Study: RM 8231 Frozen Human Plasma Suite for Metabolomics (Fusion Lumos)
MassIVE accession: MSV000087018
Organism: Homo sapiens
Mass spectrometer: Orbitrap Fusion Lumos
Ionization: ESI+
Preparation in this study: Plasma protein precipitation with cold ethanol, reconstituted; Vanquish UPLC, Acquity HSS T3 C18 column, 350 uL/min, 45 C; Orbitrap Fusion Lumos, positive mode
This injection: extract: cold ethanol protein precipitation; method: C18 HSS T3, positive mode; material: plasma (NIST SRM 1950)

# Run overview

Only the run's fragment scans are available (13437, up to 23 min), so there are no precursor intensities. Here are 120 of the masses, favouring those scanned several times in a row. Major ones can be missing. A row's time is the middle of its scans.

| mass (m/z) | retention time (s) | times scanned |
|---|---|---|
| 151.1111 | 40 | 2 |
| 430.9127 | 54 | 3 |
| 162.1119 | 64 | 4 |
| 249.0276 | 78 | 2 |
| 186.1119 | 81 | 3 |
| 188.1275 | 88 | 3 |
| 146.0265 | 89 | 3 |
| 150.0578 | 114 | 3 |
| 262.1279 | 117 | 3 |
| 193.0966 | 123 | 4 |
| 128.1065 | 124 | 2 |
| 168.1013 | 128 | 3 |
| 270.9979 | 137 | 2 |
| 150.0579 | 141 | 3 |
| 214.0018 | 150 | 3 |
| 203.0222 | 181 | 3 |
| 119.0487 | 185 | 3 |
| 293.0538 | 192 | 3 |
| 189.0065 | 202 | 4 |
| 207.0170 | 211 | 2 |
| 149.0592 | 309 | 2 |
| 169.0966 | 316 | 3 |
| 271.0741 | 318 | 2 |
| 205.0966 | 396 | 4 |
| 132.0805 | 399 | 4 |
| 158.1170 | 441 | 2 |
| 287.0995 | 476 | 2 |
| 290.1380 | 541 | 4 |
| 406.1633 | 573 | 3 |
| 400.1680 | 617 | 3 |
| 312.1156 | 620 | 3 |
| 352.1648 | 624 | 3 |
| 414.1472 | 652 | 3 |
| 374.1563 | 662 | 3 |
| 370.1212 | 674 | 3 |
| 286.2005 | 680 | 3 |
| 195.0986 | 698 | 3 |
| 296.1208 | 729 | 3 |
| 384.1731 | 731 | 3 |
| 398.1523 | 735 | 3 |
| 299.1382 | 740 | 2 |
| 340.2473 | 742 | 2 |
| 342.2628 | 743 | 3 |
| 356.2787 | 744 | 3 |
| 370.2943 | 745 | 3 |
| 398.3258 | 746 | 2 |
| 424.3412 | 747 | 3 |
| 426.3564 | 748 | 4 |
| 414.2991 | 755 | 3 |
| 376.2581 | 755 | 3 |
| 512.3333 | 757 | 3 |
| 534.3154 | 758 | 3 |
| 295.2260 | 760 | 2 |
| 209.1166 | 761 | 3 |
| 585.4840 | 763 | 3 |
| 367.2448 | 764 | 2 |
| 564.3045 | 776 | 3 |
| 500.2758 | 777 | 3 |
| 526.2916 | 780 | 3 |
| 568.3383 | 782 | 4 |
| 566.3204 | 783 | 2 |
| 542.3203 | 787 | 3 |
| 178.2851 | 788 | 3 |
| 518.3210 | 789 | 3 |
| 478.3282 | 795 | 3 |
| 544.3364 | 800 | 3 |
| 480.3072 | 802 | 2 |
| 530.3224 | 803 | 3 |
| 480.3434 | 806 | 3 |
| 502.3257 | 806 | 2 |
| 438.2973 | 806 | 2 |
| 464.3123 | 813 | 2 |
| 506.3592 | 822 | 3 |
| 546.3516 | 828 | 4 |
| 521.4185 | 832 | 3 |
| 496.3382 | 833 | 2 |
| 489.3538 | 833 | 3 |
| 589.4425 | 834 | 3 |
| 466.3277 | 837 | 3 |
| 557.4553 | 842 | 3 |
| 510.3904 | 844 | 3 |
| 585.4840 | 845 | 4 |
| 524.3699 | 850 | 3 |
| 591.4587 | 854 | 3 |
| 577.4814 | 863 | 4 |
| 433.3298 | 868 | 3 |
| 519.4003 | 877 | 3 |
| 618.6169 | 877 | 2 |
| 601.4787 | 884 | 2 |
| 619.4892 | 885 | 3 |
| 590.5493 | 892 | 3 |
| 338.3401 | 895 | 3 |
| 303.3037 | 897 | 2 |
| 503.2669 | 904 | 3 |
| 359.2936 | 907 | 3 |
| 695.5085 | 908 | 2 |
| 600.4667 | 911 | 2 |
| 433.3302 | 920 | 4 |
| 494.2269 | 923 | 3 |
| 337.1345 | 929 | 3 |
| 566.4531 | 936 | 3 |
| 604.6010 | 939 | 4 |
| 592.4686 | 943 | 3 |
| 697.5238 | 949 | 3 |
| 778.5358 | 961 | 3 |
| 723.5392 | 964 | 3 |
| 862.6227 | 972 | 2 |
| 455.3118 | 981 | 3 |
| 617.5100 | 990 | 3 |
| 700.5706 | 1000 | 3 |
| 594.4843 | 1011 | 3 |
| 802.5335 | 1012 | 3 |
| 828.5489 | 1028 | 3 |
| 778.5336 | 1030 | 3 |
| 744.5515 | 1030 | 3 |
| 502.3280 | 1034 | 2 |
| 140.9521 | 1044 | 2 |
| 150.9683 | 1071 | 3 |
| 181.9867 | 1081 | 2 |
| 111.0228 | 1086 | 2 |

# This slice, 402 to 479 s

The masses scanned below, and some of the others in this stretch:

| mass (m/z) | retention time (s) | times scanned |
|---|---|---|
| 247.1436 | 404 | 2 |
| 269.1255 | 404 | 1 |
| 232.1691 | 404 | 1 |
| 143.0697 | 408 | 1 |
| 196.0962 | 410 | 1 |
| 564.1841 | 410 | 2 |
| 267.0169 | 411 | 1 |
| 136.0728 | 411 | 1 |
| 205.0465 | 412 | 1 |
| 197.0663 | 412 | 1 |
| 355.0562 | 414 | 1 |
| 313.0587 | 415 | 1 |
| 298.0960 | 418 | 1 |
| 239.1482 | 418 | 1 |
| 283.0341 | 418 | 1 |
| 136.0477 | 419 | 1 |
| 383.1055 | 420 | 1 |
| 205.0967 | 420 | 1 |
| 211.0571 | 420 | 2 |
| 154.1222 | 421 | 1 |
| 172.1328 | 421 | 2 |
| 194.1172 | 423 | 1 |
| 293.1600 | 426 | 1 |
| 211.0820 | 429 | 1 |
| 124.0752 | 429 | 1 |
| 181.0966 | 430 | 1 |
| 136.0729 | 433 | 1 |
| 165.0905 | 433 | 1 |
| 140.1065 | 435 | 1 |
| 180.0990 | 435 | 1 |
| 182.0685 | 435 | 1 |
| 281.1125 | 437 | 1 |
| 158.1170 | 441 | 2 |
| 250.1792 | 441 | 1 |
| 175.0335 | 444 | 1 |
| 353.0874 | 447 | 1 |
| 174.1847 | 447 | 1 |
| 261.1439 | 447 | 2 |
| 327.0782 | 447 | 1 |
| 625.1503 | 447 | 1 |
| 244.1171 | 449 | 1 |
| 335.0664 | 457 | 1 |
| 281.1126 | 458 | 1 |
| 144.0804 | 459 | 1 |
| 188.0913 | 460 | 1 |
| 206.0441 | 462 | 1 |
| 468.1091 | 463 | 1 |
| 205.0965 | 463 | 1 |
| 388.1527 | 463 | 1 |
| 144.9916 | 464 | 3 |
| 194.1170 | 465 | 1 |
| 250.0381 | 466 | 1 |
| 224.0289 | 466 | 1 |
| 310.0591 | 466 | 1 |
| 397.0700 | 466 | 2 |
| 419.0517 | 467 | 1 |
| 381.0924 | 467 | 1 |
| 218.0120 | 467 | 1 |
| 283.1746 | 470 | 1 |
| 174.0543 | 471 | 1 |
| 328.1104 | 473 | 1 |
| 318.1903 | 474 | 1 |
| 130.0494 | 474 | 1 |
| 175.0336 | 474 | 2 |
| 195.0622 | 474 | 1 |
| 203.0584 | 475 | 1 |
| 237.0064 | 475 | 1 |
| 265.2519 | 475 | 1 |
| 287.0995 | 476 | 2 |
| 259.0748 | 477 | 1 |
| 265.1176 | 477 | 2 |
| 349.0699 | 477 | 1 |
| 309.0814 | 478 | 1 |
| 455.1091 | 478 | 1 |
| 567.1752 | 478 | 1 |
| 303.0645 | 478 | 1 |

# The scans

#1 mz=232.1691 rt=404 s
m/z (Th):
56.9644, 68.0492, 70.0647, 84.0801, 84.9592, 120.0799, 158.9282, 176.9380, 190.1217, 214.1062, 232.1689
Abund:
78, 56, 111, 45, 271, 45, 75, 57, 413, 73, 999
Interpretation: Neutral losses: C3H6 to 190.1217. Low-mass fragments fit 120.0799 C8H10N+, 84.0801 C5H10N+, 70.0647 C4H8N+, 68.0492 C4H6N+. Commonly read as 70.0647 (proline immonium), though other structures fit.

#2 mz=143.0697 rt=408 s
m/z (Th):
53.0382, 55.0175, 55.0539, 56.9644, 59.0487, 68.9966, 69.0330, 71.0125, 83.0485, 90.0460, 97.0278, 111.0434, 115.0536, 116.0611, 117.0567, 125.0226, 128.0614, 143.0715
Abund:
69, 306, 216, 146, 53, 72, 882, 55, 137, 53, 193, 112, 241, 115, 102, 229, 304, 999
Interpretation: C7H11O3+; most likely C7H10O3 as [M+H]+. No structure assigned. Confidence 0.92.
Fragment ions: 53.0382 C4H5+ (loss of C3H6O3); 55.0175 C3H3O+ (loss of C4H8O2); 55.0539 C4H7+ (loss of C3H4O3); 59.0487 C3H7O+ (loss of C4H4O2); 68.9966 C3HO2+ (loss of C4H10O); 69.0330 C4H5O+ (loss of C3H6O2); 71.0125 C3H3O2+ (loss of C4H8O); 83.0485 C5H7O+ (loss of C2H4O2); 97.0278 C5H5O2+ (loss of C2H6O); 111.0434 C6H7O2+ (loss of CH4O)
Chance of each structure for C7H10O3 [M+H]+: 2-ethyl-3-methoxy-2H-furan-5-one, CCC1OC(=O)C=C1OC 11%; 2,3-dimethoxycyclopent-2-en-1-one, COC1=C(OC)C(=O)CC1 9%; mesifurane, COC1=C(C)OC(C)C1=O 4%; other 76%

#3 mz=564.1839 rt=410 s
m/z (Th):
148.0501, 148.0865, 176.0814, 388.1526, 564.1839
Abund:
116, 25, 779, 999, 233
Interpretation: C25H31ClN5O8+; most likely C25H30ClN5O8 as [M+H]+. No structure assigned. Confidence 0.95. Class: Diazinanes.
Fragment ions: 148.0501 C7H6N3O+; 176.0814 C9H10N3O+; 564.1839 precursor
Chance of each structure for C25H30ClN5O8 [M+H]+: O=C(O)C1OC(Oc2ccc(N3CCN(CCCn4nc5ccccn5c4=O)CC3)cc2Cl)C(O)C(O)C1O (in silico) 21%; other 79%

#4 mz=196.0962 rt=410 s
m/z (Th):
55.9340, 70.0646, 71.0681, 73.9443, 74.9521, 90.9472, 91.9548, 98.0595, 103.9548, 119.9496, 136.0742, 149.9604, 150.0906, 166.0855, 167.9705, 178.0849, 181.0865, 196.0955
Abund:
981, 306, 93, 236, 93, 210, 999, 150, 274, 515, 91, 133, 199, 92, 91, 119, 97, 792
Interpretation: Ion formula probably C10H14NO3+. Another ion of the same compound would help confirm this. Some main peaks are unassigned, so the spectrum may be mixed.

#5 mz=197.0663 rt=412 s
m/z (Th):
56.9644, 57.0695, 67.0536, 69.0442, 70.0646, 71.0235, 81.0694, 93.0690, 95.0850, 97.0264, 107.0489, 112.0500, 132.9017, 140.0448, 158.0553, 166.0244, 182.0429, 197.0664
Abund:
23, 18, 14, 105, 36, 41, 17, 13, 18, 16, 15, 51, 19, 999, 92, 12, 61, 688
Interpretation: C7H9N4O3+; most likely C7H8N4O3 as [M+H]+. No structure assigned. Confidence 0.99. Class: Imidazopyrimidines.
Fragment ions: 69.0442 C3H5N2+ (loss of C4H4N2O3); 71.0235 C2H3N2O+ (loss of C5H6N2O2); 112.0500 C4H6N3O+ (loss of C3H3NO2); 140.0448 C5H6N3O2+ (loss of C2H3NO); 158.0553 C5H8N3O3+ (loss of C2HN); 197.0664 precursor
Chance of each structure for C7H8N4O3 [M+H]+: 1,7-dimethyluric acid, Cn1c(=O)[nH]c2[nH]c(=O)n(C)c2c1=O 19%; other 81%

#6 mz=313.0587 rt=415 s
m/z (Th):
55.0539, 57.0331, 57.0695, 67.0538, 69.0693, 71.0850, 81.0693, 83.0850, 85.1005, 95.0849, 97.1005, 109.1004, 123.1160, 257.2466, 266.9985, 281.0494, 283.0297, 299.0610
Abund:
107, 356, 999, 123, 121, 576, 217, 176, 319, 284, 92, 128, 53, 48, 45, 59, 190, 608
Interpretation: Low-mass fragments fit 109.1004 C8H13+, 97.1005 C7H13+, 95.0849 C7H11+, 85.1005 C6H13+, 83.0850 C6H11+, 81.0693 C6H9+, 71.0850 C5H11+, 69.0693 C5H9+, 67.0538 C5H7+, 57.0695 C4H9+, 57.0331 C3H5O+, 55.0539 C4H7+.

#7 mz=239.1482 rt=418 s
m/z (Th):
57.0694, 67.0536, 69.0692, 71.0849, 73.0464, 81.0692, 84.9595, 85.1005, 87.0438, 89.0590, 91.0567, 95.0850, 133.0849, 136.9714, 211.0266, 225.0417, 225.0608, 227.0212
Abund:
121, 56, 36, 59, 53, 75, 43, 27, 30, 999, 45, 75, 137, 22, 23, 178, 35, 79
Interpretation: C10H23O6+; most likely C10H22O6 as [M+H]+. No structure assigned. Confidence 0.92.
Fragment ions: 57.0694 C4H9+ (loss of C6H14O6); 67.0536 C5H7+; 71.0849 C5H11+ (loss of C5H12O6); 81.0692 C6H9+; 89.0590 C4H9O2+ (loss of C6H14O4); 95.0850 C7H11+; 133.0849 C6H13O3+ (loss of C4H10O3)
Chance of each structure for C10H22O6 [M+H]+: pentaethylene glycol, OCCOCCOCCOCCOCCO 44%; other 56%

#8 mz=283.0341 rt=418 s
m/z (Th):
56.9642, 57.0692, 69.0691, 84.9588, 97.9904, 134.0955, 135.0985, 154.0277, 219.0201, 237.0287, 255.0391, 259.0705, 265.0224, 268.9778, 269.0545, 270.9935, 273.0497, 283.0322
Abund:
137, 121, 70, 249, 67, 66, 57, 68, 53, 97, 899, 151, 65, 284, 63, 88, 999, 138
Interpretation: Likely calcium adduct ion: CaC8H11N4O5+. Confidence 0.64.

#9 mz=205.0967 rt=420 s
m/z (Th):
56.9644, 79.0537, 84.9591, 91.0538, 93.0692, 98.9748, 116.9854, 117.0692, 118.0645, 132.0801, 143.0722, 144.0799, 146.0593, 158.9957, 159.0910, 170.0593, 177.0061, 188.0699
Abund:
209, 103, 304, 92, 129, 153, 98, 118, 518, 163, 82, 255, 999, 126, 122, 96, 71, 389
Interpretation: Formula C11H12N2O2, ion [M+H]+. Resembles Tryptophan (NC(Cc1c[nH]c2ccccc12)C(=O)O) but not peak for peak; possibly an isomer.
Fragment ions: 91.0538 C7H7+ (loss of C4H6N2O2); 117.0692 C9H9+ (loss of C2H4N2O2); 118.0645 C8H8N+ (loss of C3H5NO2); 132.0801 C9H10N+ (loss of C2H3NO2); 144.0799 C10H10N+ (loss of CH3NO2); 146.0593 C9H8NO+ (loss of C2H5NO); 159.0910 C10H11N2+ (loss of CH2O2); 170.0593 C11H8NO+ (loss of H2O + NH3); 188.0699 C11H10NO2+ (loss of NH3)

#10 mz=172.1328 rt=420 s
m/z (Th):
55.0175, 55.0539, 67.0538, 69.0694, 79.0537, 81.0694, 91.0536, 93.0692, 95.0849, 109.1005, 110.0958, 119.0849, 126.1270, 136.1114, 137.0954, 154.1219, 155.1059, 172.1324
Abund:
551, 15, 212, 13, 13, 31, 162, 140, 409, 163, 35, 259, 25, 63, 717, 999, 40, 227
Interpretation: Level 2: gabapentin | C9H17NO2 | [M+H]+ | NCC1(CC(=O)O)CCCCC1.
Fragment ions: 55.0175 C3H3O+ (loss of C6H15NO); 55.0539 C4H7+ (loss of C5H11NO2); 67.0538 C5H7+ (loss of C4H11NO2); 69.0694 C5H9+ (loss of C4H9NO2); 79.0537 C6H7+; 81.0694 C6H9+ (loss of C3H9NO2); 91.0536 C7H7+; 93.0692 C7H9+; 95.0849 C7H11+ (loss of C2H7NO2); 109.1005 C8H13+ (loss of CH5NO2); 110.0958 C7H12N+ (loss of C2H6O2); 119.0849 C9H11+ (loss of 2 H2O + NH3); 126.1270 C8H16N+ (loss of CH2O2); 136.1114 C9H14N+ (loss of 2 H2O); 137.0954 C9H13O+ (loss of H2O + NH3); 154.1219 C9H16NO+ (loss of H2O); 155.1059 C9H15O2+ (loss of NH3); 172.1324 precursor

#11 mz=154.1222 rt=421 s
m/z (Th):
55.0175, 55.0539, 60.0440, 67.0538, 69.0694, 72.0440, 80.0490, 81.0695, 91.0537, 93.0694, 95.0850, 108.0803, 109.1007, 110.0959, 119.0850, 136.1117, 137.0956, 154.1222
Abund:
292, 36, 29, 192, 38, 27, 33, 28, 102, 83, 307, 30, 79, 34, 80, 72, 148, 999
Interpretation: Comes out with scan 10, and the two masses fit one molecule, C9H17NO2, as [M+H]+ there and [M+H-H2O]+ here. That would make the ion C9H16NO+.
Fragment ions: 55.0175 C3H3O+ (loss of C6H13N); 55.0539 C4H7+ (loss of C5H9NO); 60.0440 C2H6NO+ (loss of C7H10); 67.0538 C5H7+ (loss of C4H9NO); 69.0694 C5H9+ (loss of C4H7NO); 72.0440 C3H6NO+ (loss of C6H10); 80.0490 C5H6N+ (loss of C4H10O); 81.0695 C6H9+ (loss of C3H7NO); 91.0537 C7H7+; 93.0694 C7H9+ (loss of C2H7NO); 95.0850 C7H11+ (loss of C2H5NO); 108.0803 C7H10N+ (loss of C2H6O); 109.1007 C8H13+ (loss of CH3NO); 110.0959 C7H12N+ (loss of C2H4O); 119.0850 C9H11+ (loss of H2O + NH3); 136.1117 C9H14N+ (loss of H2O); 137.0956 C9H13O+ (loss of NH3); 154.1222 precursor

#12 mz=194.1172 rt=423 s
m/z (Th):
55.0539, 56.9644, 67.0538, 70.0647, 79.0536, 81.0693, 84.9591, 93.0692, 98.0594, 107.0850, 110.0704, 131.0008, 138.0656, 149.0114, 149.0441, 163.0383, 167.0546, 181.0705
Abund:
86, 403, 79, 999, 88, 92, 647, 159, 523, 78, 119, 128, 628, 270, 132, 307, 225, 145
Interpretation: Composition C11H16NO2+; not identified further. Some main peaks are unassigned, so the spectrum may be mixed.

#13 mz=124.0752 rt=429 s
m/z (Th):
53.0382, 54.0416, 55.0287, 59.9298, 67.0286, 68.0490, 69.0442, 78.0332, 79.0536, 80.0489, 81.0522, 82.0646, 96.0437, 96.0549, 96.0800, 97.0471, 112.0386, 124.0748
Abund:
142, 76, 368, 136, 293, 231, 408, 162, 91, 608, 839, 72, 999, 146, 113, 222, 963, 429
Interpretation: C7H10NO+; most likely C7H9NO as [M+H]+. No structure assigned.

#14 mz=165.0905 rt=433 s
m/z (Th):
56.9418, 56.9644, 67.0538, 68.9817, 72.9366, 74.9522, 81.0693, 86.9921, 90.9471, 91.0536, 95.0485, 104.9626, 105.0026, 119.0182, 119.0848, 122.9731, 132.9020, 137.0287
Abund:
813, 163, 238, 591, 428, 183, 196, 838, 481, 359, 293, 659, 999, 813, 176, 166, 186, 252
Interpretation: Ion formula probably C10H13O2+. The call may need more than this one scan. Some main peaks are unassigned, so the spectrum may be mixed.

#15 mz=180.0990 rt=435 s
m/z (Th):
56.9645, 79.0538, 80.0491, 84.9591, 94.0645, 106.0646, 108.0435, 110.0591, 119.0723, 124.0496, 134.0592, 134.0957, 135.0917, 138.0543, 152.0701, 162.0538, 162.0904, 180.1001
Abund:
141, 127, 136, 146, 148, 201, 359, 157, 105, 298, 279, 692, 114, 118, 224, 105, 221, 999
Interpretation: Low-mass fragments fit 124.0496 C5H6N3O+, 110.0591 C6H8NO+, 108.0435 C6H6NO+, 106.0646 C7H8N+.

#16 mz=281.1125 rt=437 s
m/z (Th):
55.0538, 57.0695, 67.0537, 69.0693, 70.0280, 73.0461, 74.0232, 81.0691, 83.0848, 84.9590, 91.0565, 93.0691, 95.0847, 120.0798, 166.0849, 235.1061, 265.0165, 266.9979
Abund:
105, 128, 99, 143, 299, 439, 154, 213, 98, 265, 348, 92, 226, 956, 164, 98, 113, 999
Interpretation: C13H17N2O5+; most likely C13H16N2O5 as [M+H]+. No structure assigned. Confidence 0.99. Class: Carboxylic acids and derivatives.
Fragment ions: 55.0538 C4H7+; 57.0695 C4H9+; 67.0537 C5H7+; 69.0693 C5H9+; 70.0280 C3H4NO+; 74.0232 C2H4NO2+; 81.0691 C6H9+; 83.0848 C6H11+ (loss of C7H6N2O5); 93.0691 C7H9+ (loss of C6H8N2O5); 95.0847 C7H11+ (loss of C6H6N2O5); 120.0798 C8H10N+ (loss of C5H7NO5); 166.0849 C9H12NO2+ (loss of C4H5NO3); 235.1061 C12H15N2O3+ (loss of CH2O2)

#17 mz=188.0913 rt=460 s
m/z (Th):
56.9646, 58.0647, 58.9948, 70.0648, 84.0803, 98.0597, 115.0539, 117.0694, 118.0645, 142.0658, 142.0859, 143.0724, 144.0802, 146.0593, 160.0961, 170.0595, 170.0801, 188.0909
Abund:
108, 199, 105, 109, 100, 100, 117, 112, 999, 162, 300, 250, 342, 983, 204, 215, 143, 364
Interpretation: Ion formula probably C8H14NO4+.

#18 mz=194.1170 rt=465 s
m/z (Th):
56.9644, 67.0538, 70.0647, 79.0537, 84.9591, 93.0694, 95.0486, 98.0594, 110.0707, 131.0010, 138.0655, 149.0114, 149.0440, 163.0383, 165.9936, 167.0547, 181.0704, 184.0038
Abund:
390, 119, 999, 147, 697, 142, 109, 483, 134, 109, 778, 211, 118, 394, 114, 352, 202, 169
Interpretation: Composition C11H16NO2+; not identified further. Some main peaks are unassigned, so the spectrum may be mixed.

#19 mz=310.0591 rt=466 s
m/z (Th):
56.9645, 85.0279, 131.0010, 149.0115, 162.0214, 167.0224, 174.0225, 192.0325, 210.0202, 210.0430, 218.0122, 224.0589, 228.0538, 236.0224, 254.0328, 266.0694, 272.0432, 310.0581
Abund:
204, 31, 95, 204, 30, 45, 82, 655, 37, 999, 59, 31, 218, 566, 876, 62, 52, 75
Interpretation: Reads as metal adduct ion. Confidence 0.58.

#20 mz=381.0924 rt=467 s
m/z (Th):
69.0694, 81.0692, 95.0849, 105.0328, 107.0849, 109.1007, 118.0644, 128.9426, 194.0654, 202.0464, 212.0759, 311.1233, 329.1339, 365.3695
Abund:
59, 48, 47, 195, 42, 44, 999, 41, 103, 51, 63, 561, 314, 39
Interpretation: Low-mass fragments fit 118.0644 C8H8N+, 69.0694 C5H9+.

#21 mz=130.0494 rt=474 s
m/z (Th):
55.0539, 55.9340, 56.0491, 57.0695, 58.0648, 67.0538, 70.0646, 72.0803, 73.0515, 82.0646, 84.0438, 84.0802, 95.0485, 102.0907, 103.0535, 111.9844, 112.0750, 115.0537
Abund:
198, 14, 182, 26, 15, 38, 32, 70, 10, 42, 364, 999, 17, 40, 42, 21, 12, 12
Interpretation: Composition C5H8NO3+; not identified further. May be an in-source fragment.

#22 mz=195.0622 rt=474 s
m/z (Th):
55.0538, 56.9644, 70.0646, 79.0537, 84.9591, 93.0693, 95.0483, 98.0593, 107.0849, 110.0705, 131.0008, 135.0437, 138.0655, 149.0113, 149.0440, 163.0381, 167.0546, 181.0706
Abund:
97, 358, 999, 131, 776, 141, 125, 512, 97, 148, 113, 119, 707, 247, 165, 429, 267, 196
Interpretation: Low-mass fragments fit 149.0440 C5H9O5+, 138.0655 C6H8N3O+, 95.0483 C6H7O+, 93.0693 C7H9+, 79.0537 C6H7+, 55.0538 C4H7+.

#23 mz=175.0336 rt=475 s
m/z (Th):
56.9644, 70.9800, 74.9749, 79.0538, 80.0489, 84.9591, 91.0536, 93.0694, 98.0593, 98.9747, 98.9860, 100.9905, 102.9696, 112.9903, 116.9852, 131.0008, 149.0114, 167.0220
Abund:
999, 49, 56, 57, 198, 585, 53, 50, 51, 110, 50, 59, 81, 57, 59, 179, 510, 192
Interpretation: Likely calcium adduct ion: CaC5H13NOS+. Confidence 0.55.

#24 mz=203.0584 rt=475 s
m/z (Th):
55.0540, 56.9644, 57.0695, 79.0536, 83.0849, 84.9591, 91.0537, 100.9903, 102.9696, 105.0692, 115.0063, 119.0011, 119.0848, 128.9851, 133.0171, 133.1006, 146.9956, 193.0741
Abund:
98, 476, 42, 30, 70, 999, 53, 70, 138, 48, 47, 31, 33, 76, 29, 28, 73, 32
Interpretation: Likely calcium adduct ion: CaC7H15O4+. Confidence 0.65.

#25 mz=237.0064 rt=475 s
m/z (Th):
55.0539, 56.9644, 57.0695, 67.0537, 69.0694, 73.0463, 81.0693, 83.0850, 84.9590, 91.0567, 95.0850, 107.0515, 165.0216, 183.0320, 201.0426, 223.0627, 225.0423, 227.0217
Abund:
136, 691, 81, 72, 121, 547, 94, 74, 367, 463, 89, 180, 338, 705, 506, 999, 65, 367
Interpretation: Likely calcium adduct ion: CaC9H9O5+. Confidence 0.79.

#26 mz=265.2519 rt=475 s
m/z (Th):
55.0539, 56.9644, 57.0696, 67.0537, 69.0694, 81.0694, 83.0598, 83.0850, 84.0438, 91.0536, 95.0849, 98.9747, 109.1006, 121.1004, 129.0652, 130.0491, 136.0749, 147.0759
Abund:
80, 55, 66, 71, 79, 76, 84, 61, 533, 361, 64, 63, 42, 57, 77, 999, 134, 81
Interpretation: Composition C18H33O+; not identified further. A better scan would help confirm this. Some main peaks are unassigned, so the spectrum may be mixed.

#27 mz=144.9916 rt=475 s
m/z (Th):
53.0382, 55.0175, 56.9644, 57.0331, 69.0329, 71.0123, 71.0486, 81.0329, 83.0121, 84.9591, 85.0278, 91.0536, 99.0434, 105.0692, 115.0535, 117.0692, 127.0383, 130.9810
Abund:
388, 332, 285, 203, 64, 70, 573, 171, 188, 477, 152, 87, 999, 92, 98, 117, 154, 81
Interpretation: Low-mass fragments fit 83.0121 C4H3O2+, 71.0123 C3H3O2+.

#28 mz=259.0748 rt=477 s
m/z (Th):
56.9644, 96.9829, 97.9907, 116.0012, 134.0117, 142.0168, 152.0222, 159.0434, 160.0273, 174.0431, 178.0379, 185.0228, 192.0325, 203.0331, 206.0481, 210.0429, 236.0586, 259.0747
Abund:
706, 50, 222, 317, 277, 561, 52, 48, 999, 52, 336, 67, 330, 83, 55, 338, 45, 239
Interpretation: Likely calcium adduct ion: CaC12H15N2O2+. Confidence 0.90.

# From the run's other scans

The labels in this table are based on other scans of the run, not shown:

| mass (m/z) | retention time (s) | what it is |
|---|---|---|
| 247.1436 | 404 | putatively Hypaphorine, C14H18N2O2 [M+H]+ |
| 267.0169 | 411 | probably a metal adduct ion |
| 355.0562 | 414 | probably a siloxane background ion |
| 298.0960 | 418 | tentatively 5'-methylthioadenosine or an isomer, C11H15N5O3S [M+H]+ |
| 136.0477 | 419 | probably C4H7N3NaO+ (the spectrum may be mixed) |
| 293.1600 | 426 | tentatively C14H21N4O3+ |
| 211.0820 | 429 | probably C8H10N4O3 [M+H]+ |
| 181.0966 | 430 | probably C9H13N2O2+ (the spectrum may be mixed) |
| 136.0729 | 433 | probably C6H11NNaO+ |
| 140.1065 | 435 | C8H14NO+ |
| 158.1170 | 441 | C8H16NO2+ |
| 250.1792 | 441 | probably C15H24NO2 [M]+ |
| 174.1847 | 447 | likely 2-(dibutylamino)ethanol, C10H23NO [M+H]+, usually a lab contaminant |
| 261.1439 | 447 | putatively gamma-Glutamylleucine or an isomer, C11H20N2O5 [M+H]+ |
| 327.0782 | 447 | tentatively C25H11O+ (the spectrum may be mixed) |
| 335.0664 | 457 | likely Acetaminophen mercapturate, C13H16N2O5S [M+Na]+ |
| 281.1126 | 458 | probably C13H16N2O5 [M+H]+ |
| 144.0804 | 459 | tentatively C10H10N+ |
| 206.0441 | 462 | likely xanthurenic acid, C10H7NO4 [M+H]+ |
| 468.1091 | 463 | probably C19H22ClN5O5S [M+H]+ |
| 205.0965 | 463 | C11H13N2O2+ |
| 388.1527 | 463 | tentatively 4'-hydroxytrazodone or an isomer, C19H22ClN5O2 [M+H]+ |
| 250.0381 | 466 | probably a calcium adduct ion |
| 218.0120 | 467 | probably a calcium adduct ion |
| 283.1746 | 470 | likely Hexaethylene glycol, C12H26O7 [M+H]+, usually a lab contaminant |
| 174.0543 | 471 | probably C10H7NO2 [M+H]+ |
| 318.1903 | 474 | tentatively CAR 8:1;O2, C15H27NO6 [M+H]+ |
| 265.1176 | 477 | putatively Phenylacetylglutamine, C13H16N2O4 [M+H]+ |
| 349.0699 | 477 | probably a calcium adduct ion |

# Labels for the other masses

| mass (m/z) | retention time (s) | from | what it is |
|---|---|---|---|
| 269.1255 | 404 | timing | probably [M+Na]+ of the molecule that gives 247.1436 (putatively Hypaphorine) |
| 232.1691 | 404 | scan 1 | unassigned |
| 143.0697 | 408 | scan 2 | probably C7H10O3 [M+H]+ |
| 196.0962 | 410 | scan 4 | tentatively C10H14NO3+ (the spectrum may be mixed) |
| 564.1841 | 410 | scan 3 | probably C25H30ClN5O8 [M+H]+ |
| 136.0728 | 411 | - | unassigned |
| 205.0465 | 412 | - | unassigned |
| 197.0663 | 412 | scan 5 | probably C7H8N4O3 [M+H]+ |
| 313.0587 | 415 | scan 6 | unassigned |
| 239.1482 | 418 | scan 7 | probably C10H22O6 [M+H]+ |
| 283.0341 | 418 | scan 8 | probably a calcium adduct ion |
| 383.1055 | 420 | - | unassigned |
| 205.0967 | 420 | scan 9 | tentatively Tryptophan or an isomer, C11H12N2O2 [M+H]+ |
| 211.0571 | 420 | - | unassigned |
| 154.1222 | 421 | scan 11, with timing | probably [M+H-H2O]+ of the molecule that gives 172.1328 (putatively gabapentin) |
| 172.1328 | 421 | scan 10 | putatively gabapentin, C9H17NO2 [M+H]+ |
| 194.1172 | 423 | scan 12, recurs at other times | probably C11H16NO2+ (the spectrum may be mixed) (perhaps background, or a peak's tail) |
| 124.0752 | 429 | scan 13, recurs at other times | probably C7H9NO [M+H]+ (perhaps background, or a peak's tail) |
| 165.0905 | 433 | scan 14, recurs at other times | tentatively C10H13O2+ (the spectrum may be mixed) (perhaps background, or a peak's tail) |
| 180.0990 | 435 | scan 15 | unassigned |
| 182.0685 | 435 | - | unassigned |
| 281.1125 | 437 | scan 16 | probably C13H16N2O5 [M+H]+ |
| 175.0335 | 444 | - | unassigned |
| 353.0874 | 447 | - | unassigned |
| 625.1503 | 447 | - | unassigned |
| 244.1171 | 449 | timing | probably [M+H-NH3]+ of the molecule that gives 261.1439 (putatively gamma-Glutamylleucine or an isomer) |
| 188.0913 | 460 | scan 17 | tentatively C8H14NO4+ |
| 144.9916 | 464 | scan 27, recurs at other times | unassigned (perhaps background, or a peak's tail) |
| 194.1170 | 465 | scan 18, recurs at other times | probably C11H16NO2+ (the spectrum may be mixed) (perhaps background, or a peak's tail) |
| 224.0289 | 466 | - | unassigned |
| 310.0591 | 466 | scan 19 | probably a metal adduct ion |
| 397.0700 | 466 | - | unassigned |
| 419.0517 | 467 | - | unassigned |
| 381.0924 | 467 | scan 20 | unassigned |
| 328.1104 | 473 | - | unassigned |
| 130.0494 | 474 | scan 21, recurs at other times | probably C5H8NO3+ (perhaps background, or a peak's tail) |
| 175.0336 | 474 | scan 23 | probably a calcium adduct ion |
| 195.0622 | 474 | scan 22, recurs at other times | unassigned (perhaps background, or a peak's tail) |
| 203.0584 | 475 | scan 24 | probably a calcium adduct ion |
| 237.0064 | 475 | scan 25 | probably a calcium adduct ion |
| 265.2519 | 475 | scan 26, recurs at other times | probably C18H33O+ (the spectrum may be mixed) (perhaps background, or a peak's tail) |
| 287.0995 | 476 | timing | probably [M+Na]+ of the molecule that gives 265.1176 (putatively Phenylacetylglutamine) |
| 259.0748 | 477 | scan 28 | probably a calcium adduct ion |
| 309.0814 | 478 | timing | probably [M+2Na-H]+ of the molecule that gives 265.1176 (putatively Phenylacetylglutamine) |
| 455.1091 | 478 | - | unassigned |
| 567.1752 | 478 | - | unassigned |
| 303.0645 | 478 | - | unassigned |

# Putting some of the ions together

- At 404 s, 2 masses probably come from one molecule, putatively Hypaphorine (C14H18N2O2): 247.1436 [M+H]+ and 269.1255 [M+Na]+.
- At 421 s, 2 masses probably come from one molecule, putatively gabapentin (C9H17NO2): 172.1328 [M+H]+ and 154.1222 [M+H-H2O]+.
- At 447 s, 2 masses probably come from one molecule, putatively gamma-Glutamylleucine or an isomer (C11H20N2O5): 261.1439 [M+H]+ and 244.1171 [M+H-NH3]+.
- At 477 s, 3 masses probably come from one molecule, putatively Phenylacetylglutamine (C13H16N2O4): 265.1176 [M+H]+, 287.0995 [M+Na]+ and 309.0814 [M+2Na-H]+.